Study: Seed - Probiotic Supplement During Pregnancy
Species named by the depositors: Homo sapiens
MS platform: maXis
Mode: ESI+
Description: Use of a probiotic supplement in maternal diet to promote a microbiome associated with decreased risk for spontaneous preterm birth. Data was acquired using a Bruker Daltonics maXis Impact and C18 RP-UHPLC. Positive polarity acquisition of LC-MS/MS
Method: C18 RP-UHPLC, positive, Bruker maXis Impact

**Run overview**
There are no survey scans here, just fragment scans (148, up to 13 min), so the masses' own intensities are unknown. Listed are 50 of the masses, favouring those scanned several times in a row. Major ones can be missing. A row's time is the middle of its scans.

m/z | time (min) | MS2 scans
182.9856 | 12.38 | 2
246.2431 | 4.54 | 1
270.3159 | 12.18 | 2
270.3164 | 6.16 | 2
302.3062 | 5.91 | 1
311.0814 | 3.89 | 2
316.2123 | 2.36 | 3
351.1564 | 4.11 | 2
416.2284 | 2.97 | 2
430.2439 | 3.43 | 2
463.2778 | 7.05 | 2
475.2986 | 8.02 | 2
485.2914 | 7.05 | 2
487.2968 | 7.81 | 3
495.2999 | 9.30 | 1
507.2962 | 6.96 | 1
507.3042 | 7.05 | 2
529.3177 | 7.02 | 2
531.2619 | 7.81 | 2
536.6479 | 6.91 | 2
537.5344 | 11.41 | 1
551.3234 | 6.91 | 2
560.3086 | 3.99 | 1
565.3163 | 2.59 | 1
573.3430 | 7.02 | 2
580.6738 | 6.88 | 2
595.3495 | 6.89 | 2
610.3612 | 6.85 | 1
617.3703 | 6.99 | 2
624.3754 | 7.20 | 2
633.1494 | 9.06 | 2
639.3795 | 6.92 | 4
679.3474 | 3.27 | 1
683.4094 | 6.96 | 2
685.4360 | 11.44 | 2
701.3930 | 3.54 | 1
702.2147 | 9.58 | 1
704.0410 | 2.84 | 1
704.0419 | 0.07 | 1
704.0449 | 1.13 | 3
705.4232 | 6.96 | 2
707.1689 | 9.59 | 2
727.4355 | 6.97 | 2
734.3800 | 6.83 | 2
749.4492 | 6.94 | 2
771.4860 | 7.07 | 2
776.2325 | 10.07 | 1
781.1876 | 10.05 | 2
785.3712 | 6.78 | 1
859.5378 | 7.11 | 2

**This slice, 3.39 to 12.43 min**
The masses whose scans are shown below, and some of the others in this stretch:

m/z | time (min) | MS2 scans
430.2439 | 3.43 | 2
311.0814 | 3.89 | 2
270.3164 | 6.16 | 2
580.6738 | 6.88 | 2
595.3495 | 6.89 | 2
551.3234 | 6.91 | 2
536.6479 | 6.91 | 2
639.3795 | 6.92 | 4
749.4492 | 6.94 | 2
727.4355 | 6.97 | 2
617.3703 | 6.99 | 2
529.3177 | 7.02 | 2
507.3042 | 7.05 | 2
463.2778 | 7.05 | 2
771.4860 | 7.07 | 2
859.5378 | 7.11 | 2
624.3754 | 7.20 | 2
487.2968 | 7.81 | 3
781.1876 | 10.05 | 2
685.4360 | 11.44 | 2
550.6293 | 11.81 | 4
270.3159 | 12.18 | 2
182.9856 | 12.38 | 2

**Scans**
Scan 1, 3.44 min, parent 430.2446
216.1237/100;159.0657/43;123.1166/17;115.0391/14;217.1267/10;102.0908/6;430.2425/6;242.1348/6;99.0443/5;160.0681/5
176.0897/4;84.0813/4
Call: Likely COC(=O)CCC(=O)OCCN1C(C)(C)CC(OC(=O)CCC(=O)OC)CC1(C)C (C21H35NO8, [M+H]+). Class: Carboxylic acids and derivatives.
Peak assignments: m/z 99.0443 C5H7O2+ | m/z 102.0908 C5H12NO+ | m/z 115.0391 C5H7O3+ from *C(=O)CCC(=O)OC | m/z 123.1166 C9H15+ | m/z 159.0657 C7H11O4+ from *CCOC(=O)CCC(=O)OC | m/z 216.1237 C10H18NO4+ | m/z 430.2425 C21H36NO8+ (precursor)
Possible structures for C21H35NO8 [M+H]+ (probability): 78% COC(=O)CCC(=O)OCCN1C(C)(C)CC(OC(=O)CCC(=O)OC)CC1(C)C | 22% other

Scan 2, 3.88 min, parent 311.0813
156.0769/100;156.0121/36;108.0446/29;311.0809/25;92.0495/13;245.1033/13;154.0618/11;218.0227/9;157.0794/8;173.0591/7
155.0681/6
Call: Likely Sulfadimethoxine, COc1cc(NS(=O)(=O)c2ccc(N)cc2)nc(OC)n1 (C12H14N4O4S, [M+H]+).
Peak assignments: m/z 92.0495 C6H6N+ from *c1ccc(N)cc1 | m/z 108.0446 C6H6NO+ | m/z 154.0618 C6H8N3O2+ from *Nc1cc(OC)nc(OC)n1 | m/z 156.0121 C6H6NO2S+ from *S(=O)(=O)c1ccc(N)cc1 | m/z 156.0769 C6H10N3O2+ from *Nc1cc(OC)nc(OC)n1 | m/z 218.0227 C6H8N3O4S+ from *S(=O)(=O)Nc1cc(OC)nc(OC)n1 | m/z 245.1033 C12H13N4O2+ (H2O2S lost) | m/z 311.0809 C12H15N4O4S+ (precursor)
Possible structures for C12H14N4O4S [M+H]+ (probability): 79% Sulfadimethoxine, COc1cc(NS(=O)(=O)c2ccc(N)cc2)nc(OC)n1 | 9% sulphamoprine, COc1cc(OC)nc(NS(=O)(=O)c2ccc(N)cc2)n1 | 5% Sulfadoxine, COc1ncnc(NS(=O)(=O)c2ccc(N)cc2)c1OC | 7% other

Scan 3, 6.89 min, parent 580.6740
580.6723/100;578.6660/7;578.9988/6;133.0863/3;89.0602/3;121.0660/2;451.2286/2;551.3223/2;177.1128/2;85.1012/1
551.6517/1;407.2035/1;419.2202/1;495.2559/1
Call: By mass alone: 89.0602 C4H9O2+, 85.1012 C6H13+. Possible markers: 89.0602 (polyethylene glycol unit). Formula: undetermined. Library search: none.

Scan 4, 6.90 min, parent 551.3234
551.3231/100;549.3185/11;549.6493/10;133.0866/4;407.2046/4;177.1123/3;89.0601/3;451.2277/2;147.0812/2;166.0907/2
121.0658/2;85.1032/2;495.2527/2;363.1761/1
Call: By mass alone: 89.0601 C4H9O2+, 85.1032 C6H13+. Possible markers: 89.0601 (polyethylene glycol unit). Formula: undetermined. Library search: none.

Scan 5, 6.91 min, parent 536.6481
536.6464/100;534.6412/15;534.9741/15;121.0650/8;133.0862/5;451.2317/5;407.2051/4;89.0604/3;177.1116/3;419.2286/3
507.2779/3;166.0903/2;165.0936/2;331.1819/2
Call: By mass alone: 89.0604 C4H9O2+. Possible markers: 89.0604 (polyethylene glycol unit). Formula: undetermined. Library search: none.

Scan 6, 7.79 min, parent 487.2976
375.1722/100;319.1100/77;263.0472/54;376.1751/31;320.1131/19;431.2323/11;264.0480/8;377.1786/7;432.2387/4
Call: [M+H]+ of C29H43O4P; best candidate, uncertain: CC(C)(C)c1cc2c(c(C(C)(C)C)c1)OP(=O)(O)Oc1c(cc(C(C)(C)C)cc1C(C)(C)C)C2.
Peak assignments: m/z 319.1100 C17H20O4P+ | m/z 375.1722 C21H28O4P+ | m/z 431.2323 C25H36O4P+ (C4H8 lost)
Possible structures for C29H43O4P [M+H]+ (probability): 58% CC(C)(C)c1cc2c(c(C(C)(C)C)c1)OP(=O)(O)Oc1c(cc(C(C)(C)C)cc1C(C)(C)C)C2 | 42% other

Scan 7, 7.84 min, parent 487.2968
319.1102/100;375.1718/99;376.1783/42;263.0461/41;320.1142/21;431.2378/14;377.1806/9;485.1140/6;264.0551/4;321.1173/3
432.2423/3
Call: [M+H]+ of C29H43O4P; best candidate, uncertain: CC(C)(C)c1cc2c(c(C(C)(C)C)c1)OP(=O)(O)Oc1c(cc(C(C)(C)C)cc1C(C)(C)C)C2. Class: Organic phosphoric acids and derivatives.
Peak assignments: m/z 263.0461 C13H12O4P+ | m/z 319.1102 C17H20O4P+ | m/z 375.1718 C21H28O4P+ | m/z 431.2378 C25H36O4P+ (C4H8 lost)
Possible structures for C29H43O4P [M+H]+ (probability): 58% CC(C)(C)c1cc2c(c(C(C)(C)C)c1)OP(=O)(O)Oc1c(cc(C(C)(C)C)cc1C(C)(C)C)C2 | 42% other

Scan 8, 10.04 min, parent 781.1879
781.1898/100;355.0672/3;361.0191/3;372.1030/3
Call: Likely siloxane background ion. This scan alone may not settle the call.

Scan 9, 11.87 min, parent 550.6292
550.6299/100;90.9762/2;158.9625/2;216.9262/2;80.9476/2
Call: Likely inorganic or metal-containing ion.

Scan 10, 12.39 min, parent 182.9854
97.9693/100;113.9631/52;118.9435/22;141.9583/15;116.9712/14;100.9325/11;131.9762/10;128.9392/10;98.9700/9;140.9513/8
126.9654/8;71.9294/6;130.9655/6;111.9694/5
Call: Likely inorganic or metal-containing ion.

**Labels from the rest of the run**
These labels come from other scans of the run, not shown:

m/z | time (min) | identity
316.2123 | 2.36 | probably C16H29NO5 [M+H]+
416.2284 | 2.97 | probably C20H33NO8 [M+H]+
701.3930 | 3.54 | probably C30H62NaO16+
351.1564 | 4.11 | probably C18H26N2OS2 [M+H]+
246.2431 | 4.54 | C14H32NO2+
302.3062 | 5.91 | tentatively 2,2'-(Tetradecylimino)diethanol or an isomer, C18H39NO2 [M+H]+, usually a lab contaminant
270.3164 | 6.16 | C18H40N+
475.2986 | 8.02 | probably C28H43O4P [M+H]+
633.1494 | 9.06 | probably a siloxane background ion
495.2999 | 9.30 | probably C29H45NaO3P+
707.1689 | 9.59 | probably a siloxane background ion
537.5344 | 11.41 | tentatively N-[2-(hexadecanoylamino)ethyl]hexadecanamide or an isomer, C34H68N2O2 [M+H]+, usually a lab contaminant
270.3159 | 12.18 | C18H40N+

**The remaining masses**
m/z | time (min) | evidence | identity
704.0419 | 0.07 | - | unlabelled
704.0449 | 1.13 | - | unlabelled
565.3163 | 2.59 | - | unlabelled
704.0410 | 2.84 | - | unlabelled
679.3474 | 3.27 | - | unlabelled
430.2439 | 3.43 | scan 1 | likely COC(=O)CCC(=O)OCCN1C(C)(C)CC(OC(=O)CCC(=O)OC)CC1(C)C, C21H35NO8 [M+H]+, usually a lab contaminant
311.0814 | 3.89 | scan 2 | likely Sulfadimethoxine, C12H14N4O4S [M+H]+, often an added standard
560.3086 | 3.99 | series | likely an ethoxylated polymer, one of a series 44.026 Da apart in neutral mass
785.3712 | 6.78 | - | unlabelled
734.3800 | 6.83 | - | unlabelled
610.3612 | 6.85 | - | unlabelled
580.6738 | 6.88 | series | likely an ethoxylated polymer, one of a series 44.026 Da apart in neutral mass
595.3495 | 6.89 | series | likely an ethoxylated polymer, one of a series 44.026 Da apart in neutral mass
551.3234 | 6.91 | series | likely an ethoxylated polymer, one of a series 44.026 Da apart in neutral mass
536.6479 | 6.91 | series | likely an ethoxylated polymer, one of a series 44.026 Da apart in neutral mass
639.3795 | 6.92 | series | likely an ethoxylated polymer, one of a series 44.026 Da apart in neutral mass
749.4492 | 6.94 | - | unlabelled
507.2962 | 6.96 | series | likely an ethoxylated polymer, one of a series 44.026 Da apart in neutral mass
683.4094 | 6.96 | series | likely an ethoxylated polymer, one of a series 44.026 Da apart in neutral mass
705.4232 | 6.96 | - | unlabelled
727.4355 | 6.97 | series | likely an ethoxylated polymer, one of a series 44.026 Da apart in neutral mass
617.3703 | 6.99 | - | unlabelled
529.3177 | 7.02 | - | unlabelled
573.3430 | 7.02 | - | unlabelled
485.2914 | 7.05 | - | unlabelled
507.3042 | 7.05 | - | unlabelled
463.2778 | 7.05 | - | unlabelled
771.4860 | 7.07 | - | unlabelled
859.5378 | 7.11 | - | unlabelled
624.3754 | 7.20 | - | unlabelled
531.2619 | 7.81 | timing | probably [M+2Na-H]+ of the molecule that gives 487.2968 (C29H43O4P), usually a lab contaminant
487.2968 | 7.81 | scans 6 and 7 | tentatively CC(C)(C)c1cc2c(c(C(C)(C)C)c1)OP(=O)(O)Oc1c(cc(C(C)(C)C)cc1C(C)(C)C)C2, C29H43O4P [M+H]+, usually a lab contaminant
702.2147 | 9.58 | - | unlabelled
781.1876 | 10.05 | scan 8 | probably a siloxane background ion
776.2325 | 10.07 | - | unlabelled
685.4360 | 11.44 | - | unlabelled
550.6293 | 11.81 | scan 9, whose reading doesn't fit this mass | unlabelled
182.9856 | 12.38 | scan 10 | probably an inorganic or metal-containing ion

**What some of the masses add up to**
- At 7.81 min, 2 masses probably come from one molecule, tentatively CC(C)(C)c1cc2c(c(C(C)(C)C)c1)OP(=O)(O)Oc1c(cc(C(C)(C)C)cc1C(C)(C)C)C2 (C29H43O4P), usually a lab contaminant: 487.2968 [M+H]+ and 531.2619 [M+2Na-H]+.